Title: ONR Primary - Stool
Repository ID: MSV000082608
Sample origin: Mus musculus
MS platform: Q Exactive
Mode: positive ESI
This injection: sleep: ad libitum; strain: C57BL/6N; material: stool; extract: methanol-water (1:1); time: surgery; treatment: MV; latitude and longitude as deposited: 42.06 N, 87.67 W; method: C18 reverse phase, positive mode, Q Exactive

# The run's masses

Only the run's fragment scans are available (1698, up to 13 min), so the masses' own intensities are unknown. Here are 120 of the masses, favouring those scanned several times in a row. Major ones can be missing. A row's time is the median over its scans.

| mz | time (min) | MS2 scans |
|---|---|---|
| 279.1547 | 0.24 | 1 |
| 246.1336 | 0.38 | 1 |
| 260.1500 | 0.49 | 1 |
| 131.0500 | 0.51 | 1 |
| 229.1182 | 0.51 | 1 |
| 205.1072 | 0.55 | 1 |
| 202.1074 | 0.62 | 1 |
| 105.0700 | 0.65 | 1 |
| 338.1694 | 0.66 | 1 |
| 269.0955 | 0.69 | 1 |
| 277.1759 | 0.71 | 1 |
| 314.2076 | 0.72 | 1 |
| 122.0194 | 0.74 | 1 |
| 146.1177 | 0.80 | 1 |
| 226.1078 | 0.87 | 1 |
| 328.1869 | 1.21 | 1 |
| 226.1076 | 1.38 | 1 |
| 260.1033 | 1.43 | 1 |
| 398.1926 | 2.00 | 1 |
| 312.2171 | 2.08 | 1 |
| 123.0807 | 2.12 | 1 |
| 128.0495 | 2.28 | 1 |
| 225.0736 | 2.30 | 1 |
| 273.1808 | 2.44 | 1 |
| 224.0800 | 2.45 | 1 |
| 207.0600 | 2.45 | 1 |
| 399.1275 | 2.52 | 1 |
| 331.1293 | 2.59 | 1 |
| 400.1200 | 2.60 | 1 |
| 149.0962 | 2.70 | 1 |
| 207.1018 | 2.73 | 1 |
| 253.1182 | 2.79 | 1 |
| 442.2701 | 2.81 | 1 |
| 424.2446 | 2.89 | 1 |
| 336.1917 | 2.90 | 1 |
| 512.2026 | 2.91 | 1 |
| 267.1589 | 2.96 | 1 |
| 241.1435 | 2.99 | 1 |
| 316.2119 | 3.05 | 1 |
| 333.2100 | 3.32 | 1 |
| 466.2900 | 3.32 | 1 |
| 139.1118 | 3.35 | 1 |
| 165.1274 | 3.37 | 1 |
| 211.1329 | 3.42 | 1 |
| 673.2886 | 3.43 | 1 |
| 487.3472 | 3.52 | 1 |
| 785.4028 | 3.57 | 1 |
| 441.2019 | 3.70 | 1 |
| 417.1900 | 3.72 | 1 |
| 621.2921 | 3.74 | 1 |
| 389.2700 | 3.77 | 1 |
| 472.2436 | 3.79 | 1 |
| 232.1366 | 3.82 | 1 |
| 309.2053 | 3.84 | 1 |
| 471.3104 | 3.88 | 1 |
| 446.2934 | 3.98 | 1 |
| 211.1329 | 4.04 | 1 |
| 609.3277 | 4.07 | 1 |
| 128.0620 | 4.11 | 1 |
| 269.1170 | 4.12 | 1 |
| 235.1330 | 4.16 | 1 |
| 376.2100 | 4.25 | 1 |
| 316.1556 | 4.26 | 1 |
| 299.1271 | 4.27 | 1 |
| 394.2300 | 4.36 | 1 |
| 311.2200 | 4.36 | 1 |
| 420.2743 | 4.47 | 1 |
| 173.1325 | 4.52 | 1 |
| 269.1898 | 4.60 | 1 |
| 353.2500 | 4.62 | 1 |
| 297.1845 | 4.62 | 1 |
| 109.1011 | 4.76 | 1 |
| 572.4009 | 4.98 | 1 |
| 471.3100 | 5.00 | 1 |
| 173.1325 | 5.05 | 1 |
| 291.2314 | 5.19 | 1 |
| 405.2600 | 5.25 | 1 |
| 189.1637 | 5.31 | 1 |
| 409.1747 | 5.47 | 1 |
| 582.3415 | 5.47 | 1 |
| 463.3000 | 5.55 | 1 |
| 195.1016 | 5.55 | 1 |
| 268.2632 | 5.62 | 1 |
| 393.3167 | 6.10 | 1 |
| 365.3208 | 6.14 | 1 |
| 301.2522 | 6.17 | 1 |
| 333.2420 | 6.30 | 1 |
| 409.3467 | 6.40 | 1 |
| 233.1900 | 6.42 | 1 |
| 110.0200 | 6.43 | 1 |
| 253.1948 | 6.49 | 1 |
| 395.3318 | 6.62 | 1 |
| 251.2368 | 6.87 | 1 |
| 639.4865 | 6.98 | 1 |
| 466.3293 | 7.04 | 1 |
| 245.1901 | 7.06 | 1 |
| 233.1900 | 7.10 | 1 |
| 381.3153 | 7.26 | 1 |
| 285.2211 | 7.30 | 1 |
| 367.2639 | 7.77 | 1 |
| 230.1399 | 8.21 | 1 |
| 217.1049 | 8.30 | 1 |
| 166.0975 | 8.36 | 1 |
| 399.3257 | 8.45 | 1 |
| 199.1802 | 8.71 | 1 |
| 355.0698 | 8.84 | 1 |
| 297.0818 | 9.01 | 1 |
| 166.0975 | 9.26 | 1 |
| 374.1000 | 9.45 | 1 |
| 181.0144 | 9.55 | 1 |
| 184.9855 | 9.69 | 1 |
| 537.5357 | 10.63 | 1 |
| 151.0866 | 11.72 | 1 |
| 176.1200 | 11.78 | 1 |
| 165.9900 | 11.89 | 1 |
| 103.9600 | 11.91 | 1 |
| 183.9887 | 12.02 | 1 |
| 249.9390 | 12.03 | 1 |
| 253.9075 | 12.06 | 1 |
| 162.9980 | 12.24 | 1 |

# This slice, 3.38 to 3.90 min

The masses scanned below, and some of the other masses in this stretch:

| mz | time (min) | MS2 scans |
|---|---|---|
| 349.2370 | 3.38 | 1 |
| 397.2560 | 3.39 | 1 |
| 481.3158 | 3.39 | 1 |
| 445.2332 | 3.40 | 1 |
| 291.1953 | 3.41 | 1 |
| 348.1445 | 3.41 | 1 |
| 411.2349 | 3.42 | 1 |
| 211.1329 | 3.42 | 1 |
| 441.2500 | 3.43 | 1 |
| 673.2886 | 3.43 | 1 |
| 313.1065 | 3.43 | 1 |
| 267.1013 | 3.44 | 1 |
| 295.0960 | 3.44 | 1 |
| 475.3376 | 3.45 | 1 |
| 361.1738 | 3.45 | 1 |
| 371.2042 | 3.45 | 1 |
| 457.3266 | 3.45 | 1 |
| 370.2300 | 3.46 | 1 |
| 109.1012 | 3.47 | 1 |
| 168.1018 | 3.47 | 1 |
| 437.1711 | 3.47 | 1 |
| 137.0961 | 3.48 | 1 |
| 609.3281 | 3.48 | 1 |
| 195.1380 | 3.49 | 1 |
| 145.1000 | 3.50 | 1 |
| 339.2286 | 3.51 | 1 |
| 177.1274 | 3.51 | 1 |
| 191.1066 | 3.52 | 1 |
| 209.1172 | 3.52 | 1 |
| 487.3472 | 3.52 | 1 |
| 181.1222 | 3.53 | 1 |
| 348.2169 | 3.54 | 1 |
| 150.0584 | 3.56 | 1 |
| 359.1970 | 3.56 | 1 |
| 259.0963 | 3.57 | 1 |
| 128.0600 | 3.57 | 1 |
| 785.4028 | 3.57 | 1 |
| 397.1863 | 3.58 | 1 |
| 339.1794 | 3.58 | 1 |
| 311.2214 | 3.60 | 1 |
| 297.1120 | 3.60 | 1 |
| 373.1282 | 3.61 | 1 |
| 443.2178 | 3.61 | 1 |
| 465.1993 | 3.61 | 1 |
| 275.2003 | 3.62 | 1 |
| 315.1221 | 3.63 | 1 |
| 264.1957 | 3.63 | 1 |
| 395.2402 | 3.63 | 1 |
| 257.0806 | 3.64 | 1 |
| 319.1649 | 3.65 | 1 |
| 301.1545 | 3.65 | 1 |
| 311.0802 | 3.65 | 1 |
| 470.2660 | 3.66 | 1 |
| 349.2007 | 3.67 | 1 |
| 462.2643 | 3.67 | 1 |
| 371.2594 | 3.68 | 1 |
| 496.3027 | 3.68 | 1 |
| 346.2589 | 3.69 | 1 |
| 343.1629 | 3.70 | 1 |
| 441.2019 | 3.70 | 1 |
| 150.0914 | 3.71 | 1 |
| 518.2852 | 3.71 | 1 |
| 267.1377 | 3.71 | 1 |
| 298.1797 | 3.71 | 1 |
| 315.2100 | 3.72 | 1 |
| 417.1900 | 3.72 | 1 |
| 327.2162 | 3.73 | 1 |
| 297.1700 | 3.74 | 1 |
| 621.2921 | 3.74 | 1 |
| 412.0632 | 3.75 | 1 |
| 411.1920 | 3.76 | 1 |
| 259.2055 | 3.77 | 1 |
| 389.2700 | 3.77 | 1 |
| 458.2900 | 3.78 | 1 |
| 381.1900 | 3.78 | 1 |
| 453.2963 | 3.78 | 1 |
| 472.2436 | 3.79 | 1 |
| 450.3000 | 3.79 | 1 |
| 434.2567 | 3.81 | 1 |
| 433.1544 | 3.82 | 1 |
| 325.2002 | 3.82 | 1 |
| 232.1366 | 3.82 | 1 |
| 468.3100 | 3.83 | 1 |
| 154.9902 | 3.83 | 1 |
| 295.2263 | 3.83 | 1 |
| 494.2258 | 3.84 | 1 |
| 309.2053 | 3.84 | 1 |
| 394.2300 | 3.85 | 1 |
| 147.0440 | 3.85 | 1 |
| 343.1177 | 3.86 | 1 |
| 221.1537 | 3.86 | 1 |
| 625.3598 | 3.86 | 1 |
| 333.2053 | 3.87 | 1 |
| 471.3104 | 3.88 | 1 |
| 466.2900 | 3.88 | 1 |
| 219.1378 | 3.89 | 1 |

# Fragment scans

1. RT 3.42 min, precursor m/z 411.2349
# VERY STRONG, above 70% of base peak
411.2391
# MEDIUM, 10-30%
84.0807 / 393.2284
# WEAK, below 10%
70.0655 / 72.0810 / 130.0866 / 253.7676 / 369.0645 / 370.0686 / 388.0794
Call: Small ions: 130.0866 C6H12NO2+, 84.0807 C5H10N+, 72.0810 C4H10N+, 70.0655 C4H8N+.

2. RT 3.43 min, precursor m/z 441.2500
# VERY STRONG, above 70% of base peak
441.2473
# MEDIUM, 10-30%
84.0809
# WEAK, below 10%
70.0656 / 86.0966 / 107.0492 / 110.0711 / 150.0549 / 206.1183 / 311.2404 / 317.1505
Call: Small ions: 110.0711 C5H8N3+, 107.0492 C7H7O+, 86.0966 C5H12N+, 84.0809 C5H10N+, 70.0656 C4H8N+. Ranked ion formulas (unconfirmed): C24H33N4O4+, score 0.39.

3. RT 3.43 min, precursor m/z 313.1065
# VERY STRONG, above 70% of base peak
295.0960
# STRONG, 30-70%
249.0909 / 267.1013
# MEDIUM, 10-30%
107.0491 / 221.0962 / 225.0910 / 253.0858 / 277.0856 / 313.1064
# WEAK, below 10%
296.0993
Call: Ion C18H17O5+, likely [M+H]+ of C18H16O5; structure open. Confidence 0.89.
Fragment ions: 313.1064 precursor; 295.0960 C18H15O4+ (loss of H2O); 277.0856 C18H13O3+ (loss of 2 H2O); 267.1013 C17H15O3+ (loss of CH2O2); 253.0858 C16H13O3+ (loss of C2H4O2); 249.0909 C17H13O2+ (loss of CH2O2 + H2O); 225.0910 C15H13O2+ (loss of C3H4O3); 221.0962 C16H13O+ (loss of C2H4O4); 107.0491 C7H7O+

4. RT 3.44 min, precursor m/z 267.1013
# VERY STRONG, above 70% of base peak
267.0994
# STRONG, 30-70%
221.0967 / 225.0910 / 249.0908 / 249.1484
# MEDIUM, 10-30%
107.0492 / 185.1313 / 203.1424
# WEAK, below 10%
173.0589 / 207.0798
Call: Mass differences fit H2O to 249.0908, C2H2O to 225.0910, CH2O2 to 221.0967, C2H4O2 to 207.0798. Small ions: 107.0492 C7H7O+.

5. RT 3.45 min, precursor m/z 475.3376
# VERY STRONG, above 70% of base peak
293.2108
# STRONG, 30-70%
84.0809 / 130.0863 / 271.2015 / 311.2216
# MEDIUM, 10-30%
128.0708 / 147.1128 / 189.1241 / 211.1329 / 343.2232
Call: Ion formula probably C24H47N2O7+. Confidence 0.59.
Fragment ions: 343.2232 C17H31N2O5+; 311.2216 C18H31O4+; 271.2015 C14H27N2O3+; 211.1329 C12H19O3+; 189.1241 C8H17N2O3+; 147.1128 C6H15N2O2+; 130.0863 C6H12NO2+; 128.0708 C6H10NO2+; 84.0809 C5H10N+

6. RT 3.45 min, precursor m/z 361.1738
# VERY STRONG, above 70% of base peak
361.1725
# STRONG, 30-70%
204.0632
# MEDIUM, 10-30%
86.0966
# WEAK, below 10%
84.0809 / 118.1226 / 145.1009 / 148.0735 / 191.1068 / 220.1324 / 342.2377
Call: Small ions: 118.1226 C6H16NO+, 86.0966 C5H12N+.

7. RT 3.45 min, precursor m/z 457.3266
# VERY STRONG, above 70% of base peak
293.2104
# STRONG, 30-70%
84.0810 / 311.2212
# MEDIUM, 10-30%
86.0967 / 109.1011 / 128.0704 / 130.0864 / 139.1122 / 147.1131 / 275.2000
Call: Ion formula probably C24H45N2O6+. This scan alone may not settle the call. Confidence 0.78.
Fragment ions: 311.2212 C18H31O4+; 293.2104 C18H29O3+; 147.1131 C6H15N2O2+; 139.1122 C9H15O+; 130.0864 C6H12NO2+; 128.0704 C6H10NO2+; 109.1011 C8H13+; 86.0967 C5H12N+; 84.0810 C5H10N+

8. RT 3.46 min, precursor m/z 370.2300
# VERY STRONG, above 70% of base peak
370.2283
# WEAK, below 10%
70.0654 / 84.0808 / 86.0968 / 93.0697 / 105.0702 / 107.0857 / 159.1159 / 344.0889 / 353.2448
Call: Small ions: 107.0857 C8H11+, 105.0702 C8H9+, 93.0697 C7H9+, 86.0968 C5H12N+, 84.0808 C5H10N+, 70.0654 C4H8N+.

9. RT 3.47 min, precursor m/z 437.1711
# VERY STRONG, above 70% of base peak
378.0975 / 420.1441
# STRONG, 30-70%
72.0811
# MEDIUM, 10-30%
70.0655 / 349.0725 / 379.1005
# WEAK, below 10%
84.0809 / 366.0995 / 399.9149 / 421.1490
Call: Ion formula probably C24H25N2O6+. Confidence 0.82.
Fragment ions: 420.1441 C24H22NO6+ (loss of NH3); 378.0975 C21H16NO6+ (loss of C3H9N); 84.0809 C5H10N+; 72.0811 C4H10N+; 70.0655 C4H8N+

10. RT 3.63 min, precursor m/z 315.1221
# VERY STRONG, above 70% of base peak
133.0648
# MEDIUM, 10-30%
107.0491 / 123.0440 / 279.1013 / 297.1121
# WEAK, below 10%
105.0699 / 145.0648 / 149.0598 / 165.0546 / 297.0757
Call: Ion C18H19O5+, likely [M+H]+ of C18H18O5; structure open. Confidence 0.98. Class: Furanoid lignans.
Fragment ions: 297.1121 C18H17O4+ (loss of H2O); 279.1013 C18H15O3+ (loss of 2 H2O); 165.0546 C9H9O3+; 149.0598 C9H9O2+; 145.0648 C10H9O+; 133.0648 C9H9O+; 123.0440 C7H7O2+; 107.0491 C7H7O+; 105.0699 C8H9+
Candidates for C18H18O5 [M+H]+, with the chance of each: 0.26 5-Hydroxyenterolactone, O=C1OCC(Cc2cccc(O)c2)C1Cc1cc(O)cc(O)c1; 0.10 4'-Hydroxyenterolactone, O=C1OCC(Cc2ccc(O)c(O)c2)C1Cc1cccc(O)c1; 0.08 4-Hydroxyenterolactone, O=C1OCC(Cc2cccc(O)c2)C1Cc1ccc(O)c(O)c1; 0.04 6'-Hydroxyenterolactone, O=C1OCC(Cc2cc(O)ccc2O)C1Cc1cccc(O)c1; 0.04 6-Hydroxyenterolactone, O=C1OCC(Cc2cccc(O)c2)C1Cc1cc(O)ccc1O; 0.48 something else

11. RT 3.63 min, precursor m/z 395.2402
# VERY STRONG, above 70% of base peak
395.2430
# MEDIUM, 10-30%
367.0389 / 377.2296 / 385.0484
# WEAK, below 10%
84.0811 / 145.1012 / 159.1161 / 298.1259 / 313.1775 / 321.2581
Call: Mass differences fit H2O to 377.2296. Small ions: 145.1012 C11H13+, 84.0811 C5H10N+.

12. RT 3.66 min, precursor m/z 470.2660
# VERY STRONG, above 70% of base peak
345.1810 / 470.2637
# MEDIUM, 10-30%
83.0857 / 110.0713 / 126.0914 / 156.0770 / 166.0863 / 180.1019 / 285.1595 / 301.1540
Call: Ion formula probably C26H36N3O5+. Possibly formed in the source. Confidence 0.87.
Fragment ions: 470.2637 precursor; 345.1810 C19H25N2O4+; 301.1540 C17H21N2O3+; 285.1595 C17H21N2O2+; 180.1019 C10H14NO2+; 166.0863 C9H12NO2+; 156.0770 C6H10N3O2+; 126.0914 C7H12NO+; 110.0713 C5H8N3+; 83.0857 C6H11+

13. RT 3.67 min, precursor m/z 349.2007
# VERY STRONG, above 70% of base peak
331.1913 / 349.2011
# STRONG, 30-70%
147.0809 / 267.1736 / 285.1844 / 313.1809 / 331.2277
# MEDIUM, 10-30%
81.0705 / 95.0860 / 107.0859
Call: Mass differences fit H2O to 331.1913, 2 H2O to 313.1809, CH2O2 + H2O to 285.1844. Small ions: 107.0859 C8H11+, 95.0860 C7H11+, 81.0705 C6H9+.

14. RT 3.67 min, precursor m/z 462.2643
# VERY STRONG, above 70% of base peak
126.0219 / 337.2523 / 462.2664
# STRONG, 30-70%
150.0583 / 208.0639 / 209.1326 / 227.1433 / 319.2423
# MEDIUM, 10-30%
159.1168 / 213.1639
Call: Ion formula probably C26H40NO4S+. Confidence 0.64.
Fragment ions: 462.2664 precursor; 337.2523 C24H33O+; 319.2423 C24H31+; 227.1433 C16H19O+; 213.1639 C16H21+; 209.1326 C16H17+; 208.0639 C7H14NO4S+; 159.1168 C12H15+; 150.0583 C5H12NO2S+; 126.0219 C2H8NO3S+

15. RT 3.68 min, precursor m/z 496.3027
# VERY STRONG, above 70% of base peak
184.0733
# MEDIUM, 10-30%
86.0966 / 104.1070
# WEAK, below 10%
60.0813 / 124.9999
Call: [M+H]+ of PC 15:0, C23H46NO8P. Confidence 0.95.
Fragment ions: 184.0733 C5H15NO4P+; 124.9999 C2H6O4P+; 104.1070 C5H14NO+; 86.0966 C5H12N+

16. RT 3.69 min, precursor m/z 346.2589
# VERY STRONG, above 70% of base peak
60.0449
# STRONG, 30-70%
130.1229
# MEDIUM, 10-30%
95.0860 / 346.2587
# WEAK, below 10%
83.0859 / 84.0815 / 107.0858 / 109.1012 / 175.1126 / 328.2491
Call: Ion C18H36NO5+, likely [M+H]+ of C18H35NO5; structure open. This scan alone may not settle the call. Confidence 0.87.
Fragment ions: 346.2587 precursor; 328.2491 C18H34NO4+ (loss of H2O); 175.1126 C12H15O+; 130.1229 C7H16NO+; 109.1012 C8H13+; 107.0858 C8H11+; 95.0860 C7H11+; 84.0815 C5H10N+; 83.0859 C6H11+; 60.0449 C2H6NO+

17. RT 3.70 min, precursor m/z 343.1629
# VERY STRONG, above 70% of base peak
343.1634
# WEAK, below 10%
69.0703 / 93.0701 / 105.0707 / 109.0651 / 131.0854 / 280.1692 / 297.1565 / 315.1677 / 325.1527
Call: Ion formula probably C17H24N2NaO4+. This scan alone may not settle the call. Confidence 0.72.
Fragment ions: 343.1634 precursor; 325.1527 C17H22N2NaO3+ (loss of H2O); 315.1677 C16H24N2NaO3+ (loss of CO); 297.1565 C16H22N2NaO2+ (loss of CH2O2); 131.0854 C10H11+; 109.0651 C7H9O+; 105.0707 C8H9+; 93.0701 C7H9+; 69.0703 C5H9+

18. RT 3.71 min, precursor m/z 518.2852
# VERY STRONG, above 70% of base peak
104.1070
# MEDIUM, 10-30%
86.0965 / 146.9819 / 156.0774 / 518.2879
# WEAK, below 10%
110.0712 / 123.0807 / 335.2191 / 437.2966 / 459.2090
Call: Comes out with scan 15, and together they fit one molecule, C23H46NO8P, as [M+H]+ there and [M+Na]+ here. That would make the ion C23H46NNaO8P+.
Fragment ions: 518.2879 precursor; 335.2191 C18H32NaO4+; 146.9819 C2H5NaO4P+; 123.0807 C8H11O+; 104.1070 C5H14NO+; 86.0965 C5H12N+

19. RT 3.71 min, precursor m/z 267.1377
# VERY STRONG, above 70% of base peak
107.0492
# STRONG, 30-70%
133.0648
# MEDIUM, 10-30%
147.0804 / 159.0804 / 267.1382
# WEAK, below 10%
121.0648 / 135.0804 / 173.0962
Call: Ion C18H19O2+, likely [M+H]+ of C18H18O2; structure open. Confidence 0.79.
Fragment ions: 267.1382 precursor; 173.0962 C12H13O+ (loss of C6H6O); 159.0804 C11H11O+; 147.0804 C10H11O+; 135.0804 C9H11O+; 133.0648 C9H9O+; 121.0648 C8H9O+; 107.0492 C7H7O+
Candidates for C18H18O2 [M+H]+, with the chance of each: 0.08 4b,5,6,10b,11,12-hexahydrochrysene-2,8-diol, Oc1ccc2c(c1)CCC1c3ccc(O)cc3CCC21; 0.05 Oc1ccc2c(c1)CCC1(C2)Cc2ccc(O)cc2C1; 0.04 Oc1ccc2c(c1)CC1(CC2)Cc2ccc(O)cc2C1; 0.83 something else

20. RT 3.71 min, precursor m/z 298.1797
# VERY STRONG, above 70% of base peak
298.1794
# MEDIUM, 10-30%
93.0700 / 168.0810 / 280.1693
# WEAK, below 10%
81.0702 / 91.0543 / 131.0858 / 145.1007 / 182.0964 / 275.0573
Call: Composition C19H24NO2+; not identified further. Confidence 1.00.
Fragment ions: 298.1794 precursor; 280.1693 C19H22NO+ (loss of H2O); 182.0964 C13H12N+; 168.0810 C12H10N+; 145.1007 C11H13+; 131.0858 C10H11+; 93.0700 C7H9+; 91.0543 C7H7+; 81.0702 C6H9+

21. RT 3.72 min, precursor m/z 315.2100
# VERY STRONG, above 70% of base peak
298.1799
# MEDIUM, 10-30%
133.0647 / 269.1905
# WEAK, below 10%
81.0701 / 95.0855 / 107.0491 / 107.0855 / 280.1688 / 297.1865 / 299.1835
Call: Small ions: 107.0855 C8H11+, 107.0491 C7H7O+, 95.0855 C7H11+, 81.0701 C6H9+.

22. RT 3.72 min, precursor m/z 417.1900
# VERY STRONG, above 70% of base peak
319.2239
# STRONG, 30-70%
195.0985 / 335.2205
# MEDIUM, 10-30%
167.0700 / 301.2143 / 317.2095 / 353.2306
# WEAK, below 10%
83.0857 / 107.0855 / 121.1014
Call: Ion C18H34NaO7S+, likely [M+Na]+ of C18H34O7S; structure open. Confidence 0.75.
Fragment ions: 353.2306 C18H34NaO5+ (loss of O2S); 335.2205 C18H32NaO4+ (loss of H2O3S); 319.2239 C18H32NaO3+ (loss of H2O4S); 195.0985 C9H16NaO3+; 167.0700 C9H11O3+; 121.1014 C9H13+; 107.0855 C8H11+; 83.0857 C6H11+
Candidates for C18H34O7S [M+Na]+, with the chance of each: 0.05 8-(3-octyloxiran-2-yl)-8-sulfooctaneperoxoic acid, CCCCCCCCC1OC1C(CCCCCCC(=O)OO)S(=O)(=O)O; 0.04 8-[3-(1-sulfooctyl)oxiran-2-yl]octaneperoxoic acid, CCCCCCCC(C1OC1CCCCCCCC(=O)OO)S(=O)(=O)O; 0.03 10-hydroxy-11-(3-pentyloxiran-2-yl)-9-sulfoundecanoic acid, CCCCCC1OC1CC(O)C(CCCCCCCC(=O)O)S(=O)(=O)O; 0.03 CCCCCC(O)C=CC(O)C(CCCCCCCC(=O)O)S(=O)(=O)O (in silico); 0.85 something else

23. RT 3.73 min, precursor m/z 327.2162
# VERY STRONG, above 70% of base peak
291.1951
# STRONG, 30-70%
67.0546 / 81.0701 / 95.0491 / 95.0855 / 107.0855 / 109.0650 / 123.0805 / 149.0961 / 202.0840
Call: Mass differences fit 2 H2O to 291.1951. Small ions: 149.0961 C10H13O+, 123.0805 C8H11O+, 109.0650 C7H9O+, 107.0855 C8H11+, 95.0855 C7H11+, 95.0491 C6H7O+, 81.0701 C6H9+, 67.0546 C5H7+.

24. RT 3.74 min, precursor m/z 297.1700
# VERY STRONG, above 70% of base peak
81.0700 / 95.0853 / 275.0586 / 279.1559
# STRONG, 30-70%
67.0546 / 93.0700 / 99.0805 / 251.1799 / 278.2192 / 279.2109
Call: Small ions: 99.0805 C6H11O+, 95.0853 C7H11+, 93.0700 C7H9+, 81.0700 C6H9+, 67.0546 C5H7+.

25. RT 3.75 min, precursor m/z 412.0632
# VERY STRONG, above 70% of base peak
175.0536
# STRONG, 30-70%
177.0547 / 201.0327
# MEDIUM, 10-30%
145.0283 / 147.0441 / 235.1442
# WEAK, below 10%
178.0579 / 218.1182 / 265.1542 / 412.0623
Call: Ranked ion formulas (unconfirmed): C16H18N3O6S2+, score 0.72. Top candidate: [M+H]+ of C16H17N3O6S2. Assuming C16H18N3O6S2+: fragments: 218.1182 C13H16NO2+, 177.0547 C10H9O3+, 147.0441 C9H7O2+, 145.0283 C9H5O2+.

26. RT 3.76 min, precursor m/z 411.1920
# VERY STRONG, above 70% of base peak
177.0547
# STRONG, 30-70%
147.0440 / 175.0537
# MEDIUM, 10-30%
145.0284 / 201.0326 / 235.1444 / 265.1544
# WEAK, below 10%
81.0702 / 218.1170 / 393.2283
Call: [M+H]+ of C23H26N2O5; best candidate, uncertain: COc1cc(C=CC(=O)NCCCCNC(=O)C=Cc2ccc(O)cc2)ccc1O. Confidence 0.69. Class: Cinnamic acids and derivatives.
Fragment ions: 265.1544 C14H21N2O3+; 235.1444 C13H19N2O2+; 218.1170 C13H16NO2+; 177.0547 C10H9O3+; 147.0440 C9H7O2+; 145.0284 C9H5O2+; 81.0702 C6H9+
Candidates for C23H26N2O5 [M+H]+, with the chance of each: 0.69 COc1cc(C=CC(=O)NCCCCNC(=O)C=Cc2ccc(O)cc2)ccc1O; 0.04 Coumaroyl feruloylputrescine, COc1cc(C=CC(=O)N(CCCCN)C(=O)C=Cc2ccc(O)cc2)ccc1O; 0.27 something else

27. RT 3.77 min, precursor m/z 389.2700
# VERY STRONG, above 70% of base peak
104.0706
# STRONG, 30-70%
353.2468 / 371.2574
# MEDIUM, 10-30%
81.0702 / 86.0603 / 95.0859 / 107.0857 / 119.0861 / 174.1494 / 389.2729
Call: Ion formula probably C24H37O4+. Confidence 0.76. Class: Steroids and steroid derivatives.
Fragment ions: 389.2729 precursor; 371.2574 C24H35O3+ (loss of H2O); 353.2468 C24H33O2+ (loss of 2 H2O); 119.0861 C9H11+; 107.0857 C8H11+; 95.0859 C7H11+; 81.0702 C6H9+

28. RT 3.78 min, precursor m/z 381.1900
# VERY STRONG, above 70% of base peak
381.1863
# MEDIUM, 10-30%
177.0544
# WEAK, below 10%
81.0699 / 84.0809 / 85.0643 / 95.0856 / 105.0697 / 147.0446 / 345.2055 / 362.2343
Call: Small ions: 105.0697 C8H9+, 95.0856 C7H11+, 84.0809 C5H10N+, 81.0699 C6H9+.

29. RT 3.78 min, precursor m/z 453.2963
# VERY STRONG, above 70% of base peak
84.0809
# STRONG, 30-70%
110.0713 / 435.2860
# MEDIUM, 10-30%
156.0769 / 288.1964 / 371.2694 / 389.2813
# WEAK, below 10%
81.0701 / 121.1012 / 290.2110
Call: Ion formula probably C24H41N2O6+. This ion alone may not settle the call. Confidence 0.56.
Fragment ions: 435.2860 C24H39N2O5+ (loss of H2O); 389.2813 C23H37N2O3+ (loss of CH2O2 + H2O); 371.2694 C23H35N2O2+; 290.2110 C18H28NO2+; 288.1964 C18H26NO2+; 121.1012 C9H13+; 84.0809 C5H10N+; 81.0701 C6H9+

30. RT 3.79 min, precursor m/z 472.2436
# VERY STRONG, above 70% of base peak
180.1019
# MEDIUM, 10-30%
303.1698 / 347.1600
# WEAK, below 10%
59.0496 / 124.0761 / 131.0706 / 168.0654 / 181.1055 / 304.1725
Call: Ion formula probably C25H34N3O6+. This ion alone may not settle the call. Confidence 0.81.
Fragment ions: 347.1600 C18H23N2O5+; 303.1698 C17H23N2O3+; 180.1019 C10H14NO2+; 168.0654 C8H10NO3+; 131.0706 C6H11O3+; 124.0761 C7H10NO+; 59.0496 C3H7O+

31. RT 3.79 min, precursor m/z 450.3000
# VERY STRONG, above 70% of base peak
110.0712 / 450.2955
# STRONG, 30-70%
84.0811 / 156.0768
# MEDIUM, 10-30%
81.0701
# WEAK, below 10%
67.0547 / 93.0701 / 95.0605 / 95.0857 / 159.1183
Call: Small ions: 156.0768 C6H10N3O2+, 110.0712 C5H8N3+, 95.0857 C7H11+, 95.0605 C5H7N2+, 93.0701 C7H9+, 84.0811 C5H10N+, 81.0701 C6H9+, 67.0547 C5H7+.

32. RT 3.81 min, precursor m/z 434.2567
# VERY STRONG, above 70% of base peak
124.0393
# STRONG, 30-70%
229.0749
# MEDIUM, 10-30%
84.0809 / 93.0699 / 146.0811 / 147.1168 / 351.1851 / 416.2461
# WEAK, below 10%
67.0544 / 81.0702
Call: Ion formula probably C21H40NO6S+. This ion alone may not settle the call. Confidence 0.64.
Fragment ions: 416.2461 C21H38NO5S+ (loss of H2O); 351.1851 C16H31O6S+ (loss of C5H9N); 229.0749 C7H17O6S+; 147.1168 C11H15+; 146.0811 C6H12NO3+; 124.0393 C6H6NO2+; 93.0699 C7H9+; 84.0809 C5H10N+; 81.0702 C6H9+; 67.0544 C5H7+

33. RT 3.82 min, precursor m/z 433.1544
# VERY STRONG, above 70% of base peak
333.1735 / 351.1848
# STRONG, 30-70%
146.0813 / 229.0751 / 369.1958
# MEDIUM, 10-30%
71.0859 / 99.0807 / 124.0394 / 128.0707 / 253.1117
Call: Small ions: 146.0813 C6H12NO3+, 128.0707 C6H10NO2+, 124.0394 C6H6NO2+, 99.0807 C6H11O+, 71.0859 C5H11+.

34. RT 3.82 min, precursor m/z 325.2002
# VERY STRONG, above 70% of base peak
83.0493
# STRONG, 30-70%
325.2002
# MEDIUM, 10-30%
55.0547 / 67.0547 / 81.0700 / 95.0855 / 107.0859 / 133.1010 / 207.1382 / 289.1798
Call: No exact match. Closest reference: FA 18:2;O3 ([M+H-H2O]+ 311.2217), shifted by +13.9793 (+O -H2). (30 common, 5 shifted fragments) That gives C18H29O5+. The link is tentative.
Fragment ions: 325.2002 precursor; 289.1798 C18H25O3+ (loss of 2 H2O); 133.1010 C10H13+; 107.0859 C8H11+; 95.0855 C7H11+; 83.0493 C5H7O+; 81.0700 C6H9+; 67.0547 C5H7+; 55.0547 C4H7+

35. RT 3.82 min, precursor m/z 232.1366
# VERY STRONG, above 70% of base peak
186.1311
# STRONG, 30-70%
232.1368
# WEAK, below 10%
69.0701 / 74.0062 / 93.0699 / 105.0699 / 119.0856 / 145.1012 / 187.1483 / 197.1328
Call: Ion C11H22NO2S+, likely [M+H]+ of C11H21NO2S; structure open. Confidence 0.91. Class: Carboxylic acids and derivatives.
Fragment ions: 232.1368 precursor; 186.1311 C10H20NS+ (loss of CH2O2); 145.1012 C11H13+; 119.0856 C9H11+; 105.0699 C8H9+; 93.0699 C7H9+; 74.0062 C2H4NS+; 69.0701 C5H9+
Candidates for C11H21NO2S [M+H]+, with the chance of each: 0.34 2-heptyl-1,3-thiazolidine-4-carboxylic acid, CCCCCCCC1NC(C(=O)O)CS1; 0.03 2-hexyl-1,3-thiazinane-4-carboxylic acid, CCCCCCC1NC(C(=O)O)CCS1; 0.63 something else

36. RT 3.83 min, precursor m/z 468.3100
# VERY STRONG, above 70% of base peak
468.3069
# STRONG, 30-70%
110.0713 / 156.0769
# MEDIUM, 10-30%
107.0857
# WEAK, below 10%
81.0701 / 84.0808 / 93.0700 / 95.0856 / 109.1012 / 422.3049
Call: Small ions: 156.0769 C6H10N3O2+, 110.0713 C5H8N3+, 109.1012 C8H13+, 107.0857 C8H11+, 95.0856 C7H11+, 93.0700 C7H9+, 84.0808 C5H10N+, 81.0701 C6H9+.

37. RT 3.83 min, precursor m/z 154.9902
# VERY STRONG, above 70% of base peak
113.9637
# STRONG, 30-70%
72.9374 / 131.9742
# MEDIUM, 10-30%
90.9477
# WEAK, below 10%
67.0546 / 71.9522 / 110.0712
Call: Likely inorganic or metal-containing ion. Confidence 0.80.

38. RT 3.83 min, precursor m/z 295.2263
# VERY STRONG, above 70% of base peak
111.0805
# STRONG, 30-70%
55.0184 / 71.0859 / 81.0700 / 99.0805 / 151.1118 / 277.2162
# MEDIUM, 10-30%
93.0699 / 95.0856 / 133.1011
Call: Composition C18H31O3+; not identified further. Confidence 1.00.
Fragment ions: 277.2162 C18H29O2+ (loss of H2O); 151.1118 C10H15O+; 133.1011 C10H13+; 111.0805 C7H11O+; 99.0805 C6H11O+; 95.0856 C7H11+; 93.0699 C7H9+; 81.0700 C6H9+; 71.0859 C5H11+; 55.0184 C3H3O+

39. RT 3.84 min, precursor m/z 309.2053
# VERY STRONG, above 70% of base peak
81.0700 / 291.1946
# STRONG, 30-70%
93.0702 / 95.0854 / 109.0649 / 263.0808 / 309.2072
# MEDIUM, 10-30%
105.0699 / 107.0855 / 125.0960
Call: Composition C18H29O4+; not identified further. Confidence 0.96.
Fragment ions: 309.2072 precursor; 291.1946 C18H27O3+ (loss of H2O); 125.0960 C8H13O+; 109.0649 C7H9O+; 107.0855 C8H11+; 105.0699 C8H9+; 95.0854 C7H11+; 93.0702 C7H9+; 81.0700 C6H9+

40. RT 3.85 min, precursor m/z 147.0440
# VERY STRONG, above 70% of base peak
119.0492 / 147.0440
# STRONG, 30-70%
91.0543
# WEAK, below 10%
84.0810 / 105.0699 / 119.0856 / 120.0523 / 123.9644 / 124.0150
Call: Composition C9H7O2+; not identified further. Confidence 1.00.
Fragment ions: 147.0440 precursor; 119.0492 C8H7O+ (loss of CO); 91.0543 C7H7+ (loss of C2O2)

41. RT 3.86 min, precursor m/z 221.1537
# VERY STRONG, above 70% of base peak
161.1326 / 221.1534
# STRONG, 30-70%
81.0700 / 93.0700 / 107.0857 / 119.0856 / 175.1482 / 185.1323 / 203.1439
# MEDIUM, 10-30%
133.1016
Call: Composition C14H21O2+; not identified further. Confidence 1.00.
Fragment ions: 221.1534 precursor; 203.1439 C14H19O+ (loss of H2O); 185.1323 C14H17+ (loss of 2 H2O); 175.1482 C13H19+ (loss of CH2O2); 161.1326 C12H17+ (loss of C2H4O2); 133.1016 C10H13+ (loss of C4H8O2); 119.0856 C9H11+; 107.0857 C8H11+; 93.0700 C7H9+; 81.0700 C6H9+

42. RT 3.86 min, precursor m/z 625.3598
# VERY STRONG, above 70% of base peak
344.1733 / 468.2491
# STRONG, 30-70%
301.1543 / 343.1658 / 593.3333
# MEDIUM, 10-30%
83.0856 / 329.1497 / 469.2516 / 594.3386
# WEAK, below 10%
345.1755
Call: Ion C34H49N4O7+, likely [M+H]+ of C34H48N4O7; structure open. Confidence 0.98. Class: Tetrapyrroles and derivatives.
Fragment ions: 593.3333 C33H45N4O6+ (loss of CH4O); 468.2491 C26H34N3O5+; 344.1733 C19H24N2O4+•; 343.1658 C19H23N2O4+; 329.1497 C18H21N2O4+; 301.1543 C17H21N2O3+; 83.0856 C6H11+

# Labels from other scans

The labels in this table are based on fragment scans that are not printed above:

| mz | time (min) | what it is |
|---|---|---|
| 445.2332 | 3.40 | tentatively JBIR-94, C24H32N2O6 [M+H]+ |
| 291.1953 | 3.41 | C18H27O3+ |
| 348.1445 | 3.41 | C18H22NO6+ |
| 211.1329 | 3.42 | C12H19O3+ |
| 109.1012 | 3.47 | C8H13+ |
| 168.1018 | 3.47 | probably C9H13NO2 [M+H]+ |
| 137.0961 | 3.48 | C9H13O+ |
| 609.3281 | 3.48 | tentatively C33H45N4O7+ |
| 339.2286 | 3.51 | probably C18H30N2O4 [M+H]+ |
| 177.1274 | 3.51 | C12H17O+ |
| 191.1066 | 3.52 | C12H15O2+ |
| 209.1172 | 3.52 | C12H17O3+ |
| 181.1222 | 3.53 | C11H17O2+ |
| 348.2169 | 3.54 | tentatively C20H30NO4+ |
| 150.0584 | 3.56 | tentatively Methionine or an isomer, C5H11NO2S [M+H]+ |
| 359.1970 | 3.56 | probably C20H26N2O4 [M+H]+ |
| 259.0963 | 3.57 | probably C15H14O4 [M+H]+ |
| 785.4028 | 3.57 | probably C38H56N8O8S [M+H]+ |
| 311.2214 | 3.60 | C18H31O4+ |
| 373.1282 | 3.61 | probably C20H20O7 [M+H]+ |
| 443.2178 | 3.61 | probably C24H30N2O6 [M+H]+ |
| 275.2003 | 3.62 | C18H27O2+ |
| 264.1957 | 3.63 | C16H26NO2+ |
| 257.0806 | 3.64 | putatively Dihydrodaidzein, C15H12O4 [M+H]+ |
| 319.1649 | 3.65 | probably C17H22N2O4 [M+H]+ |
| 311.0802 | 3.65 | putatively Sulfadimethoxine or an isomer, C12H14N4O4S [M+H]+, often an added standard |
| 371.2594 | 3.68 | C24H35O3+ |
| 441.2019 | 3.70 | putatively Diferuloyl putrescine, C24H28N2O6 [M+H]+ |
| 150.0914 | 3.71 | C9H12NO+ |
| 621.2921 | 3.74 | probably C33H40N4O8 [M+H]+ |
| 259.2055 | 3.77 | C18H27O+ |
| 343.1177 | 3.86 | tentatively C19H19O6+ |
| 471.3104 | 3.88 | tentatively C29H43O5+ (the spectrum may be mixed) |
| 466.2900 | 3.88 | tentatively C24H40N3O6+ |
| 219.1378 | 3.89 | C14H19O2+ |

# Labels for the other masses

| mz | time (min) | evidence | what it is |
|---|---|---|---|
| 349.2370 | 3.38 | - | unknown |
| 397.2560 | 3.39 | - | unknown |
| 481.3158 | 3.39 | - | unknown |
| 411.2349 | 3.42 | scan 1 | unknown |
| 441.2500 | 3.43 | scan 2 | unknown |
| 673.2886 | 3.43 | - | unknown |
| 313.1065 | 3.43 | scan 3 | probably C18H16O5 [M+H]+ |
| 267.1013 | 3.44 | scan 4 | unknown |
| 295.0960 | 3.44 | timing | probably [M+H-H2O]+ of the molecule that gives 313.1065 (C18H16O5) |
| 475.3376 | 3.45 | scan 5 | tentatively C24H47N2O7+ |
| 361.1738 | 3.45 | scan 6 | unknown |
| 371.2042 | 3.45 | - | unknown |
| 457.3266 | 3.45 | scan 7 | tentatively C24H45N2O6+ |
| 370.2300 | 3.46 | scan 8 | unknown |
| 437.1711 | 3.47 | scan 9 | tentatively C24H25N2O6+ |
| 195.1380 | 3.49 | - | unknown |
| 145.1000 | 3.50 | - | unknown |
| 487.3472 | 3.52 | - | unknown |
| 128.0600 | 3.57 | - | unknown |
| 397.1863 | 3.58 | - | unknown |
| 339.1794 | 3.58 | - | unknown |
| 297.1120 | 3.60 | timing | probably [M+H-H2O]+ of the molecule that gives 315.1221 (C18H18O5) |
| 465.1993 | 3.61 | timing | probably [M+Na]+ of the molecule that gives 443.2178 (C24H30N2O6) |
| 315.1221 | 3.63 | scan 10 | probably C18H18O5 [M+H]+ |
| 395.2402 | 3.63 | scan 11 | unknown |
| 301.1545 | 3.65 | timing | probably [M+H-H2O]+ of the molecule that gives 319.1649 (C17H22N2O4) |
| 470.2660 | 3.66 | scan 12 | tentatively C26H36N3O5+ |
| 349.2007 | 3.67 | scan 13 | unknown |
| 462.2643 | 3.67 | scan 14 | tentatively C26H40NO4S+ |
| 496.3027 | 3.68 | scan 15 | PC 15:0, C23H46NO8P [M+H]+ |
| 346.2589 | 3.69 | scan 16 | probably C18H35NO5 [M+H]+ |
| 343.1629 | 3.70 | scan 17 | tentatively C17H24N2NaO4+ |
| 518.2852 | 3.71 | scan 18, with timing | probably [M+Na]+ of the molecule that gives 496.3027 (PC 15:0) |
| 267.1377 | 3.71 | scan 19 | probably C18H18O2 [M+H]+ |
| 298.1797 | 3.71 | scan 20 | C19H24NO2+ |
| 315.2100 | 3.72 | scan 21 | unknown |
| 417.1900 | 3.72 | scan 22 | probably C18H34O7S [M+Na]+ |
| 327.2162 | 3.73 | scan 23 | unknown |
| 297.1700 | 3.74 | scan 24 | unknown |
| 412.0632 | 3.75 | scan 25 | unknown |
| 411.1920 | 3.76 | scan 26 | tentatively COc1cc(C=CC(=O)NCCCCNC(=O)C=Cc2ccc(O)cc2)ccc1O, C23H26N2O5 [M+H]+ |
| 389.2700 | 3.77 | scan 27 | tentatively C24H37O4+ |
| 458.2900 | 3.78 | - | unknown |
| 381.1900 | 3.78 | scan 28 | unknown |
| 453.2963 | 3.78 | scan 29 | tentatively C24H41N2O6+ |
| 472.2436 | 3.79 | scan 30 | tentatively C25H34N3O6+ |
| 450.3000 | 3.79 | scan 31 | unknown |
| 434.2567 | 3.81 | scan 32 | tentatively C21H40NO6S+ |
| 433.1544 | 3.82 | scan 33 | unknown |
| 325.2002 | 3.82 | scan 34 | C18H29O5+ |
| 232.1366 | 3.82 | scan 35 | probably C11H21NO2S [M+H]+ |
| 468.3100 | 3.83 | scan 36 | unknown |
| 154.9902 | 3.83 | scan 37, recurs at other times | probably an inorganic or metal-containing ion (perhaps background, or a peak's tail) |
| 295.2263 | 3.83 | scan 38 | C18H31O3+ |
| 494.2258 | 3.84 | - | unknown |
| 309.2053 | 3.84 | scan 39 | C18H29O4+ |
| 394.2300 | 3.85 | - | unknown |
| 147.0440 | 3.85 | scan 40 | C9H7O2+ |
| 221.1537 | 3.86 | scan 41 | C14H21O2+ |
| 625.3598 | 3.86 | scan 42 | probably C34H48N4O7 [M+H]+ |
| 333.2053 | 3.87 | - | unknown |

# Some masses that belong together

- At 3.43 min, 2 masses probably come from one molecule, C18H16O5: 313.1065 [M+H]+ and 295.0960 [M+H-H2O]+.
- At 3.61 min, 2 masses probably come from one molecule, C24H30N2O6: 443.2178 [M+H]+ and 465.1993 [M+Na]+.
- At 3.63 min, 2 masses probably come from one molecule, C18H18O5: 315.1221 [M+H]+ and 297.1120 [M+H-H2O]+.
- At 3.65 min, 2 masses probably come from one molecule, C17H22N2O4: 319.1649 [M+H]+ and 301.1545 [M+H-H2O]+.
- At 3.68 min, 2 masses probably come from one molecule, PC 15:0 (C23H46NO8P): 496.3027 [M+H]+ and 518.2852 [M+Na]+.